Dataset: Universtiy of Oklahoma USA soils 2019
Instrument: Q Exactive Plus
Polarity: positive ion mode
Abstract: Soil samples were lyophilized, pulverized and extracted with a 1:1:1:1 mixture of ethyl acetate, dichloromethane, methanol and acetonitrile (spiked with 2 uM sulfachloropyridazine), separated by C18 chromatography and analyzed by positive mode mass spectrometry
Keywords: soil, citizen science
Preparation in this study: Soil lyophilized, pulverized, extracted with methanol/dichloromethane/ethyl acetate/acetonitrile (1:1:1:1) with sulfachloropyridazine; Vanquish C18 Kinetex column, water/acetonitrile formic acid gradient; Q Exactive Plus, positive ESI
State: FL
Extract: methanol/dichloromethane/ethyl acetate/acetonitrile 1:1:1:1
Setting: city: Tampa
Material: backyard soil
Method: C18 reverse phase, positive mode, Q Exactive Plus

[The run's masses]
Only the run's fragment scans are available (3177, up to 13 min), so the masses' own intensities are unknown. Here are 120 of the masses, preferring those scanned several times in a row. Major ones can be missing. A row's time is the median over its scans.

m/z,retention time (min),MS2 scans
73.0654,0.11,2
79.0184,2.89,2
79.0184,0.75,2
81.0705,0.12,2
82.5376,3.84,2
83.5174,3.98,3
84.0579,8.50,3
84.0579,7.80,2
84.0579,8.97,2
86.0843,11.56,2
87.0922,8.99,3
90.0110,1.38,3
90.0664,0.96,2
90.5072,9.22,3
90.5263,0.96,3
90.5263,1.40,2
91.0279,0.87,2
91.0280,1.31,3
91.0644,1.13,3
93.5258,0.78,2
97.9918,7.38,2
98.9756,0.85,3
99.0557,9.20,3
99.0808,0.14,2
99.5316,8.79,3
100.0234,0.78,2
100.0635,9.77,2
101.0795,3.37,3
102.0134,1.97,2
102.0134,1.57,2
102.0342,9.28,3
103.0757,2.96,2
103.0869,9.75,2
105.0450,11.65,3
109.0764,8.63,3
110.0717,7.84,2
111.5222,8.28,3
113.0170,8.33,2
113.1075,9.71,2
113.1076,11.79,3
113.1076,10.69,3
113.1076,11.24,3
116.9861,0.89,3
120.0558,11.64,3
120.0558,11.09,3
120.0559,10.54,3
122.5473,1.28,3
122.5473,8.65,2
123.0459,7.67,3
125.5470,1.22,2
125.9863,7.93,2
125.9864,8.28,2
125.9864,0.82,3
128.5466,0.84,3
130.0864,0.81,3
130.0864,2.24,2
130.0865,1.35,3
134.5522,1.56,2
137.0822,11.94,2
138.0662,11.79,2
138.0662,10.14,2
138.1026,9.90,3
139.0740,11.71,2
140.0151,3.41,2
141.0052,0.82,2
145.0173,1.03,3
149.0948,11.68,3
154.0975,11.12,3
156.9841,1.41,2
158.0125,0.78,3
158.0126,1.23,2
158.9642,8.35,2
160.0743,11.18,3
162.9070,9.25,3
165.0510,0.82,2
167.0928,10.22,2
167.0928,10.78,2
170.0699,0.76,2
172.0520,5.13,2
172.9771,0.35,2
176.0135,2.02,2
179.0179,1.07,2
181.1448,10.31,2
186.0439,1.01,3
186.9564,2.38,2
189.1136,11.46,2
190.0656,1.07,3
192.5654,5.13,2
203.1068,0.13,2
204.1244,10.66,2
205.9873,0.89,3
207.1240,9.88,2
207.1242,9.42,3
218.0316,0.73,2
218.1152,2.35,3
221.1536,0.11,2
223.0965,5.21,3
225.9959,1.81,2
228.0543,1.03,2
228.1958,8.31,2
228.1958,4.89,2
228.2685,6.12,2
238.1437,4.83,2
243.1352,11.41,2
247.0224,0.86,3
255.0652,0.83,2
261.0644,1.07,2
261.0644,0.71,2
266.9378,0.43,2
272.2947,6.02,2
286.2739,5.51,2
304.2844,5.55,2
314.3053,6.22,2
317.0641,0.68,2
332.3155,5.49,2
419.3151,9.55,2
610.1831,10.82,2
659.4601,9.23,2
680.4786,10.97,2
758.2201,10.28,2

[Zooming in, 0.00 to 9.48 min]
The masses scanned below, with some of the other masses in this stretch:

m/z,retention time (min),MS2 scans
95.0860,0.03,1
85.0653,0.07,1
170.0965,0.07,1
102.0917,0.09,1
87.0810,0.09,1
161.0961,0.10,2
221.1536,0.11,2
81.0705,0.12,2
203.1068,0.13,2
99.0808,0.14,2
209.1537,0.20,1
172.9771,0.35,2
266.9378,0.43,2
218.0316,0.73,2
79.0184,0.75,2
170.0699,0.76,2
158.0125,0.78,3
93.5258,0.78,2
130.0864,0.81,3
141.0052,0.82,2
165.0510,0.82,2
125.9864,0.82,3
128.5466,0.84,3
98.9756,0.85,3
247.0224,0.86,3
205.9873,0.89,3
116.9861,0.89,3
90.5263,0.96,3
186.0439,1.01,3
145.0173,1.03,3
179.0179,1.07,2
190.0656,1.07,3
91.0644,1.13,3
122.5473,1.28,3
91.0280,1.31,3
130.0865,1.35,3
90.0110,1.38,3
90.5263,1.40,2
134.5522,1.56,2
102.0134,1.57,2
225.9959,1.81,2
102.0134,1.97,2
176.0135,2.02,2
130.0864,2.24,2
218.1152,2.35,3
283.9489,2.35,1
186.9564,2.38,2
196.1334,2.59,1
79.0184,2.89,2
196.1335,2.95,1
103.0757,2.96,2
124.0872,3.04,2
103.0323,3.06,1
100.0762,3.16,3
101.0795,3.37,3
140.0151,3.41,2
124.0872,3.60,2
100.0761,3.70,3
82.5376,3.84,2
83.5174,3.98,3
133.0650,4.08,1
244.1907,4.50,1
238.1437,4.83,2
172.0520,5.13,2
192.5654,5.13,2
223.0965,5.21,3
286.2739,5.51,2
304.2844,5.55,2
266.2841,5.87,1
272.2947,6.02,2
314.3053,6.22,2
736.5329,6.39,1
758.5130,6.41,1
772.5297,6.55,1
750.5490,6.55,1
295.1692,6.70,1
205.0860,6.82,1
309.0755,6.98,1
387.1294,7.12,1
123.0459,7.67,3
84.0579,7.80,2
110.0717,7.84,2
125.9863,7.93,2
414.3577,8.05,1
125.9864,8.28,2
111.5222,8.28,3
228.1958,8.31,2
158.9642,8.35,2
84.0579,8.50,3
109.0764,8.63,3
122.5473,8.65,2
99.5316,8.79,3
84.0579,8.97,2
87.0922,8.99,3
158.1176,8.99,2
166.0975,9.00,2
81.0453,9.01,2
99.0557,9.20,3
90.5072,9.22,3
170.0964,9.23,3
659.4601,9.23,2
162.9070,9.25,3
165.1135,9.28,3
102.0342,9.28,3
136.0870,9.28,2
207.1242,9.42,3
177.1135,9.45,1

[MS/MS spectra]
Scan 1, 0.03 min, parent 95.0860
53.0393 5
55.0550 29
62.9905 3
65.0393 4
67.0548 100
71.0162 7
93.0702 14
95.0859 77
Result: The ion is C7H11+.
Fragment ions: 95.0859 precursor | 67.0548 C5H7+ | 55.0550 C4H7+ | 53.0393 C4H5+
Chance of each structure for C7H12O [M+H-H2O]+: 2E,4Z-Heptadien-1-ol, CCC=CC=CCO: 13% | something else: 87%

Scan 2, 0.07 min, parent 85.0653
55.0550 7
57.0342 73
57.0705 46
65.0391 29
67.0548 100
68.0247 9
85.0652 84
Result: Ion C5H9O+, likely [M+H]+ of C5H8O; structure open.
Fragment ions: 85.0652 precursor | 67.0548 C5H7+ | 57.0705 C4H9+ | 57.0342 C3H5O+ | 55.0550 C4H7+
Chance of each structure for C5H8O [M+H]+: 2-Pentenal, CCC=CC=O: 32% | 2-methylbicyclo[1.1.0]butan-1-ol, CC1C2CC12O: 8% | Ethyl vinyl ketone, C=CC(=O)CC: 7% | pent-3-en-2-one, CC=CC(C)=O: 6% | 3-Methyl-2-butenal, CC(C)=CC=O: 6% | something else: 41%

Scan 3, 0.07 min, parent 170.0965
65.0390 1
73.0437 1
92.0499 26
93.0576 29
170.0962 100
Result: The ion is C12H12N+. Class: Benzene and substituted derivatives.
Fragment ions: 170.0962 precursor | 93.0576 C6H7N+• | 92.0499 C6H6N+ | 65.0390 C5H5+

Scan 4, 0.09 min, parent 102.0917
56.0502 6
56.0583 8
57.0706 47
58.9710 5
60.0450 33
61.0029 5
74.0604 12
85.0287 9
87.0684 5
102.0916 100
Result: The ion is C5H12NO+.
Fragment ions: 102.0916 precursor | 74.0604 C3H8NO+ | 60.0450 C2H6NO+ | 57.0706 C4H9+ | 56.0502 C3H6N+

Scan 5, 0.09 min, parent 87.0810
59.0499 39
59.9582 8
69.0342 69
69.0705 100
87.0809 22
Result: Ion C5H11O+, likely [M+H]+ of C5H10O; structure open. Class: Organooxygen compounds.
Fragment ions: 87.0809 precursor | 69.0705 C5H9+ | 59.0499 C3H7O+
Chance of each structure for C5H10O [M+H]+: 2-methyl-3-buten-2-ol, C=CC(C)(C)O: 36% | Cyclopentanol, OC1CCCC1: 8% | 2-Pentanone, CCCC(C)=O: 3% | Isovaleraldehyde, CC(C)CC=O: 3% | 2-methylbutanal, CCC(C)C=O: 3% | something else: 47%

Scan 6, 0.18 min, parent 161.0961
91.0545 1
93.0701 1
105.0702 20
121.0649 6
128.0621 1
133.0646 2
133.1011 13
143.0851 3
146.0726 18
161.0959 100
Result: The ion is C11H13O+.
Fragment ions: 161.0959 precursor | 146.0726 C10H10O+• | 143.0851 C11H11+ | 133.1011 C10H13+ | 133.0646 C9H9O+ | 121.0649 C8H9O+ | 105.0702 C8H9+ | 93.0701 C7H9+ | 91.0545 C7H7+

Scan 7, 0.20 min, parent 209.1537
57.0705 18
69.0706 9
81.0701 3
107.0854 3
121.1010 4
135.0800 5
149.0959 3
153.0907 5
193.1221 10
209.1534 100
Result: The ion is C13H21O2+.
Fragment ions: 209.1534 precursor | 193.1221 C12H17O2+ | 153.0907 C9H13O2+ | 149.0959 C10H13O+ | 135.0800 C9H11O+ | 121.1010 C9H13+ | 107.0854 C8H11+ | 81.0701 C6H9+ | 69.0706 C5H9+ | 57.0705 C4H9+

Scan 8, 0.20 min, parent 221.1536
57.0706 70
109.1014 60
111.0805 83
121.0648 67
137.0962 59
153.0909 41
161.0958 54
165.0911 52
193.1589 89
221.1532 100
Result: The ion is C14H21O2+.
Fragment ions: 221.1532 precursor | 193.1589 C13H21O+ | 165.0911 C10H13O2+ | 161.0958 C11H13O+ | 153.0909 C9H13O2+ | 137.0962 C9H13O+ | 121.0648 C8H9O+ | 111.0805 C7H11O+ | 109.1014 C8H13+ | 57.0706 C4H9+

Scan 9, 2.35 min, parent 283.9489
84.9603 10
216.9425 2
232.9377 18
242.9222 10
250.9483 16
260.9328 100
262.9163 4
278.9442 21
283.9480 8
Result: Reads as inorganic or metal-containing ion.

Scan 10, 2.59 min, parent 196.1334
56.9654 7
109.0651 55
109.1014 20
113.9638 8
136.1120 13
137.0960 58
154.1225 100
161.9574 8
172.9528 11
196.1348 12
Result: The ion is C11H18NO2+.
Fragment ions: 196.1348 precursor | 154.1225 C9H16NO+ | 137.0960 C9H13O+ | 136.1120 C9H14N+ | 109.1014 C8H13+ | 109.0651 C7H9O+

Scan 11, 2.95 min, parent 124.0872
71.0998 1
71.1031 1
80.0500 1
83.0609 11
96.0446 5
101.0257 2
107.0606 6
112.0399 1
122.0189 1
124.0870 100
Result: The ion is C6H10N3+.
Fragment ions: 124.0870 precursor | 107.0606 C6H7N2+ | 83.0609 C4H7N2+ | 80.0500 C5H6N+

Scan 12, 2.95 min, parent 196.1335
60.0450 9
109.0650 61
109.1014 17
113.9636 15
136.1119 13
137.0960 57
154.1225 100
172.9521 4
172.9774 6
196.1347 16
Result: The ion is C11H18NO2+.
Fragment ions: 196.1347 precursor | 154.1225 C9H16NO+ | 137.0960 C9H13O+ | 136.1119 C9H14N+ | 109.1014 C8H13+ | 109.0650 C7H9O+ | 60.0450 C2H6NO+

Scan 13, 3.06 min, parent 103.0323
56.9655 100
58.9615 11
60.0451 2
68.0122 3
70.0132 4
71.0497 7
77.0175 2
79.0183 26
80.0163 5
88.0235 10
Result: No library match. Formula: undetermined.

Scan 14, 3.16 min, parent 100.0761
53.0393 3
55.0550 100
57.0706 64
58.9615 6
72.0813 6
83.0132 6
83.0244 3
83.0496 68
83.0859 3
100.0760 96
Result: The ion is C5H10NO+.
Fragment ions: 100.0760 precursor | 83.0496 C5H7O+ | 72.0813 C4H10N+ | 57.0706 C4H9+ | 55.0550 C4H7+

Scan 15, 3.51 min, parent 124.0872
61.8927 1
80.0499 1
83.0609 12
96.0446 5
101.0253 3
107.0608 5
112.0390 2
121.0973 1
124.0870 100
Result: The ion is C6H10N3+. Class: Diazines.
Fragment ions: 124.0870 precursor | 107.0608 C6H7N2+ | 83.0609 C4H7N2+ | 80.0499 C5H6N+

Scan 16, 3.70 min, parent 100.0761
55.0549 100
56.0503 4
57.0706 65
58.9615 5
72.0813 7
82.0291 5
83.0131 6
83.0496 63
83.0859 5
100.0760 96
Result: The ion is C5H10NO+.
Fragment ions: 100.0760 precursor | 83.0496 C5H7O+ | 72.0813 C4H10N+ | 57.0706 C4H9+ | 55.0549 C4H7+

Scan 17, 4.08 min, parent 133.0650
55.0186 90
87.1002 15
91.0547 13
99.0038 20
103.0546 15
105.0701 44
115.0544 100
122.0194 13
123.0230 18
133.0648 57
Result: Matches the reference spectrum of cinnamaldehyde. Formula C9H8O, ion [M+H]+, structure C(C=O)=Cc1ccccc1. Stereochemistry is not determined. Compound class: Cinnamaldehydes.
Fragment ions: 133.0648 precursor | 115.0544 C9H7+ | 105.0701 C8H9+ | 103.0546 C8H7+ | 91.0547 C7H7+ benzyl/tropylium | 55.0186 C3H3O+

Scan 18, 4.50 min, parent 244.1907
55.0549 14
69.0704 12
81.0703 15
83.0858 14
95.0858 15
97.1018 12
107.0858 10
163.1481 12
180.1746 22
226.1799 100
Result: Ion C13H26NO3+, likely [M+H]+ of C13H25NO3; structure open. Class: Fatty Acyls.
Fragment ions: 226.1799 C13H24NO2+ | 180.1746 C12H22N+ | 163.1481 C12H19+ | 107.0858 C8H11+ | 97.1018 C7H13+ | 95.0858 C7H11+ | 83.0858 C6H11+ | 81.0703 C6H9+ | 69.0704 C5H9+ | 55.0549 C4H7+
Chance of each structure for C13H25NO3 [M+H]+: 13-amino-13-oxotridecanoic acid, NC(=O)CCCCCCCCCCCC(=O)O (in silico): 21% | something else: 79%

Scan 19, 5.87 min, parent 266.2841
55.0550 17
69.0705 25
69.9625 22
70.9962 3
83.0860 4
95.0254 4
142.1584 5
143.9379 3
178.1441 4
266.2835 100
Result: Best ion formula, uncertain: C18H36N+.
Fragment ions: 266.2835 precursor | 142.1584 C9H20N+ | 83.0860 C6H11+ | 69.0705 C5H9+ | 55.0550 C4H7+

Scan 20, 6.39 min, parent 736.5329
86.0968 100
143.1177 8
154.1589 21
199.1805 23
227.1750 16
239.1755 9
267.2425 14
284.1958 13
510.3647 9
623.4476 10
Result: Ion C38H70N7O7+, likely [M+H]+ of C38H69N7O7; structure open. Class: Carboxylic acids and derivatives.
Fragment ions: 623.4476 C32H59N6O6+ | 239.1755 C13H23N2O2+ | 227.1750 C12H23N2O2+ | 199.1805 C11H23N2O+ | 154.1589 C10H20N+ | 143.1177 C7H15N2O+ | 86.0968 C5H12N+

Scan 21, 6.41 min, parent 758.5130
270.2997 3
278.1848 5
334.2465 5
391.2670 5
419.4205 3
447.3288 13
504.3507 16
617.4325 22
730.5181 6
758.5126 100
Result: Appears at about the same time as scan 20, and the two masses fit one molecule, C38H69N7O7, as [M+H]+ there and [M+Na]+ here. The ion is then C38H69N7NaO7+.
Fragment ions: 758.5126 precursor | 730.5181 C37H69N7NaO6+ | 278.1848 C13H25N3NaO2+

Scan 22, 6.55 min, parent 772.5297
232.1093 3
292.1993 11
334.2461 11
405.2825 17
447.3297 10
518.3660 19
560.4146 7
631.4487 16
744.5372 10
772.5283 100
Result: Ion C39H71N7NaO7+, likely [M+Na]+ of C39H71N7O7; structure open. Class: Carboxylic acids and derivatives. This ion alone may not settle the call.
Fragment ions: 772.5283 precursor | 744.5372 C38H71N7NaO6+

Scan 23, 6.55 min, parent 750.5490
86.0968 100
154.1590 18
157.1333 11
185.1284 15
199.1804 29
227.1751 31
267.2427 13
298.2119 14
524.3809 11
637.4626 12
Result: Comes out with scan 22, and together they fit one molecule, C39H71N7O7, as [M+Na]+ there and [M+H]+ here. The ion is then C39H72N7O7+.
Fragment ions: 637.4626 C33H61N6O6+ | 267.2427 C16H31N2O+ | 227.1751 C12H23N2O2+ | 199.1804 C11H23N2O+ | 185.1284 C9H17N2O2+ | 157.1333 C8H17N2O+ | 154.1590 C10H20N+ | 86.0968 C5H12N+
Chance of each structure for C39H71N7O7 [M+H]+: CC(C)CC1NC(=O)C(C)NC(=O)C(CC(C)C)NC(=O)C(CC(C)C)NC(=O)C(CC(C)C)NC(=O)C(CC(C)C)NC(=O)C(CC(C)C)NC1=O (in silico): 13% | something else: 87%

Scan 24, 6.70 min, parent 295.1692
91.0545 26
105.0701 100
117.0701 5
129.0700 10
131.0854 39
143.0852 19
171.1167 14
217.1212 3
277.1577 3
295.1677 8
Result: The ion is C20H23O2+.
Fragment ions: 295.1677 precursor | 171.1167 C13H15+ | 143.0852 C11H11+ | 131.0854 C10H11+ | 129.0700 C10H9+ | 117.0701 C9H9+ | 105.0701 C8H9+ | 91.0545 C7H7+

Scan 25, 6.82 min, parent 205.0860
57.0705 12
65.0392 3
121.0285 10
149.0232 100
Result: Ion C12H13O3+, likely [M+H]+ of C12H12O3; structure open. Class: Benzene and substituted derivatives.
Fragment ions: 149.0232 C8H5O3+ | 121.0285 C7H5O2+ | 57.0705 C4H9+
Chance of each structure for C12H14O4 [M+H-H2O]+: Monobutyl phthalate, CCCCOC(=O)c1ccccc1C(=O)O: 16% | something else: 84%

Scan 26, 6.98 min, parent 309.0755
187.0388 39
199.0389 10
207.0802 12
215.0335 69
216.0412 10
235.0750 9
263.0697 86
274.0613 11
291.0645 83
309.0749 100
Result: Ion C18H13O5+, likely [M+H]+ of C18H12O5; structure open.
Fragment ions: 309.0749 precursor | 291.0645 C18H11O4+ | 263.0697 C17H11O3+ | 235.0750 C16H11O2+ | 216.0412 C12H8O4+• | 215.0335 C12H7O4+ | 207.0802 C15H11O+ | 199.0389 C12H7O3+ | 187.0388 C11H7O3+

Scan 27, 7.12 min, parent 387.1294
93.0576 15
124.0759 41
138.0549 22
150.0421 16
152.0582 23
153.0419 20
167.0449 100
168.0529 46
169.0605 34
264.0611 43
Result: Ion C18H19N4O6+, likely [M+H]+ of C18H18N4O6; structure open.
Fragment ions: 264.0611 C11H10N3O5+ | 169.0605 C7H9N2O3+ | 168.0529 C7H8N2O3+• | 167.0449 C7H7N2O3+ | 153.0419 C5H5N4O2+ | 152.0582 C7H8N2O2+• | 150.0421 C7H6N2O2+• | 138.0549 C7H8NO2+ | 124.0759 C7H10NO+ | 93.0576 C6H7N+•
Chance of each structure for C18H18N4O6 [M+H]+: COc1cc([N+](=O)[O-])ccc1N=NC(C(C)=O)C(=O)Nc1ccccc1OC: 49% | COc1ccc(N=NC(C(C)=O)C(=O)Nc2ccccc2OC)c([N+](=O)[O-])c1: 18% | something else: 33%

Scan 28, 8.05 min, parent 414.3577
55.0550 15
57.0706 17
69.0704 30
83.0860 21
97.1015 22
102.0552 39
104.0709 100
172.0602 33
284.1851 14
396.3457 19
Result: The ion is C24H48NO4+. Class: Carboxylic acids and derivatives.
Fragment ions: 396.3457 C24H46NO3+ | 104.0709 C4H10NO2+ | 102.0552 C4H8NO2+ | 97.1015 C7H13+ | 83.0860 C6H11+ | 69.0704 C5H9+ | 57.0706 C4H9+ | 55.0550 C4H7+

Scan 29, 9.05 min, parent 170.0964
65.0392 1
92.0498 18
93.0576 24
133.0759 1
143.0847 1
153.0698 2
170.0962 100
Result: The ion is C12H12N+. Class: Benzene and substituted derivatives.
Fragment ions: 170.0962 precursor | 153.0698 C12H9+ | 93.0576 C6H7N+• | 92.0498 C6H6N+ | 65.0392 C5H5+

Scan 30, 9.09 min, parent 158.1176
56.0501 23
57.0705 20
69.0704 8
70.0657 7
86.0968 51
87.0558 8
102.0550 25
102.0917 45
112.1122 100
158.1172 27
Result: Ion C8H16NO2+, likely [M+H]+ of C8H15NO2; structure open.
Fragment ions: 158.1172 precursor | 112.1122 C7H14N+ | 102.0917 C5H12NO+ | 102.0550 C4H8NO2+ | 86.0968 C5H12N+ | 70.0657 C4H8N+ | 69.0704 C5H9+ | 57.0705 C4H9+ | 56.0501 C3H6N+

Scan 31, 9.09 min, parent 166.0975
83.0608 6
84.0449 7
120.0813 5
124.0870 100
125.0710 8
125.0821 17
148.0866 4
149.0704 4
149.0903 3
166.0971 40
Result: Ion C8H12N3O+, likely [M+H]+ of C8H11N3O; structure open.
Fragment ions: 166.0971 precursor | 125.0710 C6H9N2O+ | 124.0870 C6H10N3+ | 84.0449 C4H6NO+ | 83.0608 C4H7N2+
Chance of each structure for C8H11N3O [M+H]+: N-(2,5-dimethylpyrimidin-4-yl)acetamide, CC(=O)Nc1nc(C)ncc1C (in silico): 9% | CC(=O)Nc1cnc(C)nc1C (in silico): 4% | CC(=O)Nc1nc(C)cnc1C (in silico): 4% | something else: 83%

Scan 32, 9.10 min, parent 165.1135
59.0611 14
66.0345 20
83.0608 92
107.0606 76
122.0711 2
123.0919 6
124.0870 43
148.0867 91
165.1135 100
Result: The ion is C8H13N4+.
Fragment ions: 165.1135 precursor | 148.0867 C8H10N3+ | 124.0870 C6H10N3+ | 123.0919 C7H11N2+ | 107.0606 C6H7N2+ | 83.0608 C4H7N2+ | 66.0345 C4H4N+ | 59.0611 C2H7N2+

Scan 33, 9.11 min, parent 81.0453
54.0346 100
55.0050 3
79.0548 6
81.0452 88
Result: Ion C4H5N2+, likely [M+H]+ of C4H4N2; structure open.
Fragment ions: 81.0452 precursor | 54.0346 C3H4N+
Chance of each structure for C4H4N2 [M+H]+: Pyrimidine, c1cncnc1: 21% | Pyrazine, c1cnccn1: 16% | Pyridazine, c1ccnnc1: 6% | something else: 57%

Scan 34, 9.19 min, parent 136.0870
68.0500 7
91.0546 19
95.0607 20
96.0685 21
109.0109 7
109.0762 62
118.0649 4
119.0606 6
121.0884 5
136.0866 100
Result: The ion is C7H10N3+.
Fragment ions: 136.0866 precursor | 119.0606 C7H7N2+ | 109.0762 C6H9N2+ | 95.0607 C5H7N2+ | 68.0500 C4H6N+

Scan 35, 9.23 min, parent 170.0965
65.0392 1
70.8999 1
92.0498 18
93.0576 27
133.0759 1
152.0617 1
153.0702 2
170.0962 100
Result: The ion is C12H12N+.
Fragment ions: 170.0962 precursor | 153.0702 C12H9+ | 93.0576 C6H7N+• | 92.0498 C6H6N+ | 65.0392 C5H5+

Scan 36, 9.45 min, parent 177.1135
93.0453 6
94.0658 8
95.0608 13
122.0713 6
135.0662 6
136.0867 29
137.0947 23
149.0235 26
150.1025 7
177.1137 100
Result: The ion is C9H13N4+. A better scan would help confirm this.
Fragment ions: 177.1137 precursor | 150.1025 C8H12N3+ | 137.0947 C7H11N3+• | 136.0867 C7H10N3+ | 135.0662 C6H7N4+ | 122.0713 C6H8N3+ | 95.0608 C5H7N2+ | 94.0658 C6H8N+ | 93.0453 C5H5N2+

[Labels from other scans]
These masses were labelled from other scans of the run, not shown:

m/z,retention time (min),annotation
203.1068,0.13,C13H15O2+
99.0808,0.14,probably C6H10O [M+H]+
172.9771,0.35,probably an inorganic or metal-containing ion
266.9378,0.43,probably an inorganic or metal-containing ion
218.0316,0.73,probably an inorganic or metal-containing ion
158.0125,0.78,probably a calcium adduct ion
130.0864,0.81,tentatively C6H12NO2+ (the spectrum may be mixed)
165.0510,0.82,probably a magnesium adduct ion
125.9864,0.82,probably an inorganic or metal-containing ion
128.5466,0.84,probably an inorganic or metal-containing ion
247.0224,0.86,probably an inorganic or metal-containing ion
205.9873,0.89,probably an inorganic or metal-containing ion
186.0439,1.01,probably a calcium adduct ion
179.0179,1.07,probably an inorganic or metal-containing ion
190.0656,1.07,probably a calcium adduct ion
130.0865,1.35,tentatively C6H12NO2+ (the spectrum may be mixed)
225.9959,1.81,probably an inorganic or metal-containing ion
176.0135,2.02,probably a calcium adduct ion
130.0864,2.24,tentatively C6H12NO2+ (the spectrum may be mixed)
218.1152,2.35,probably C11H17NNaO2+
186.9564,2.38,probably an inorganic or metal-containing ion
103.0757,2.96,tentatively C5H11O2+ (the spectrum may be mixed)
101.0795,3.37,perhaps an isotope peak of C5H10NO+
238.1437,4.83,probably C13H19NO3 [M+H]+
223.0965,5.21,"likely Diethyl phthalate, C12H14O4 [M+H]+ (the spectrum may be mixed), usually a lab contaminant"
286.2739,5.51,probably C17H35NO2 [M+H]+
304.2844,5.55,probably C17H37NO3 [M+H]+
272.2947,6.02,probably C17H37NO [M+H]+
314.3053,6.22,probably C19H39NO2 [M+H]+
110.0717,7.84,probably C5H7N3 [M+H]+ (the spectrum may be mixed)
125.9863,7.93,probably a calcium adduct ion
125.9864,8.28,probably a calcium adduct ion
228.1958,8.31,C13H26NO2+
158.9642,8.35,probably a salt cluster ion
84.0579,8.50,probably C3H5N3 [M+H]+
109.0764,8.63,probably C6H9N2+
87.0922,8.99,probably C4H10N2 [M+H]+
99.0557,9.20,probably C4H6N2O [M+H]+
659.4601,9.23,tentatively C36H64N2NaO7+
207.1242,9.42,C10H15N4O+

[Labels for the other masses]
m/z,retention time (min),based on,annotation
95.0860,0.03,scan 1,C7H11+
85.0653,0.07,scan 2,probably C5H8O [M+H]+
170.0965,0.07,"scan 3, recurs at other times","C12H12N+ (perhaps background, or a peak's tail)"
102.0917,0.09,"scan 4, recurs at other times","C5H12NO+ (perhaps background, or a peak's tail)"
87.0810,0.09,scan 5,probably C5H10O [M+H]+
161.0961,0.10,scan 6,C11H13O+
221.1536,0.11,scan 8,C14H21O2+
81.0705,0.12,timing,probably [M+H-H2O]+ of the molecule that gives 99.0808 (C6H10O)
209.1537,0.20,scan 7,C13H21O2+
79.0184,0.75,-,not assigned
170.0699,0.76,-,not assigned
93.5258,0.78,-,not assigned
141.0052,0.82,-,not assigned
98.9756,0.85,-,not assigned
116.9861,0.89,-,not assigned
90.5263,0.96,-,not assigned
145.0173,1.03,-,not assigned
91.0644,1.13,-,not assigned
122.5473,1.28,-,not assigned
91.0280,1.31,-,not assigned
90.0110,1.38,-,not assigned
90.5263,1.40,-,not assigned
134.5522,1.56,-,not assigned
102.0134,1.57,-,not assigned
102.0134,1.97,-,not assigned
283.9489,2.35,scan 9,probably an inorganic or metal-containing ion
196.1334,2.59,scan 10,C11H18NO2+
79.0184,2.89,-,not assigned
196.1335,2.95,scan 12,C11H18NO2+
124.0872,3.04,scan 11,C6H10N3+
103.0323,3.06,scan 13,not assigned
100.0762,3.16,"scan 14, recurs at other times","C5H10NO+ (perhaps background, or a peak's tail)"
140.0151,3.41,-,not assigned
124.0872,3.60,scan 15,C6H10N3+
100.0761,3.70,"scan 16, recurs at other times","C5H10NO+ (perhaps background, or a peak's tail)"
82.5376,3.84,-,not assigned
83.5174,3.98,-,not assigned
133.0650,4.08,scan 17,"putatively cinnamaldehyde, C9H8O [M+H]+"
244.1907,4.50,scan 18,probably C13H25NO3 [M+H]+
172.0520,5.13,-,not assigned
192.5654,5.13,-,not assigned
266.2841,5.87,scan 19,tentatively C18H36N+
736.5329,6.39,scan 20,probably C38H69N7O7 [M+H]+
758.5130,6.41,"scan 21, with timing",probably [M+Na]+ of the molecule that gives 736.5329 (C38H69N7O7)
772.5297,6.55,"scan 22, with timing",probably [M+Na]+ of the molecule that gives 750.5490 (C39H71N7O7)
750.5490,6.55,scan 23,probably C39H71N7O7 [M+H]+
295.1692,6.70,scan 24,C20H23O2+
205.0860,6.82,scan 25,probably C12H12O3 [M+H]+
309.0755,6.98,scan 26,probably C18H12O5 [M+H]+
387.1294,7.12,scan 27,probably C18H18N4O6 [M+H]+
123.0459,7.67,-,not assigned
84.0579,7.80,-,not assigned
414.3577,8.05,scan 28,C24H48NO4+
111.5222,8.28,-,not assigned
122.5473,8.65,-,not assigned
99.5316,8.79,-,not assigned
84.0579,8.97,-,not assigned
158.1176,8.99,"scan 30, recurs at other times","probably C8H15NO2 [M+H]+ (perhaps background, or a peak's tail)"
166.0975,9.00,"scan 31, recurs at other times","probably C8H11N3O [M+H]+ (perhaps background, or a peak's tail)"
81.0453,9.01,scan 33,probably C4H4N2 [M+H]+
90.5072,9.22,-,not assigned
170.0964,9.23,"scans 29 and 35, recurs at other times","C12H12N+ (perhaps background, or a peak's tail)"
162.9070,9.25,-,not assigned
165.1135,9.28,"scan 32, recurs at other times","C8H13N4+ (perhaps background, or a peak's tail)"
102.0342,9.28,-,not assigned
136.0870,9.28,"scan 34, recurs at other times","C7H10N3+ (perhaps background, or a peak's tail)"
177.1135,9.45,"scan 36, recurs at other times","probably C9H13N4+ (perhaps background, or a peak's tail)"

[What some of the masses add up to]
- At 0.14 min, 2 masses probably come from one molecule, C6H10O: 99.0808 [M+H]+ and 81.0705 [M+H-H2O]+.
- At 6.39 min, 2 masses probably come from one molecule, C38H69N7O7: 736.5329 [M+H]+ and 758.5130 [M+Na]+.
- At 6.55 min, 2 masses probably come from one molecule, C39H71N7O7: 750.5490 [M+H]+ and 772.5297 [M+Na]+.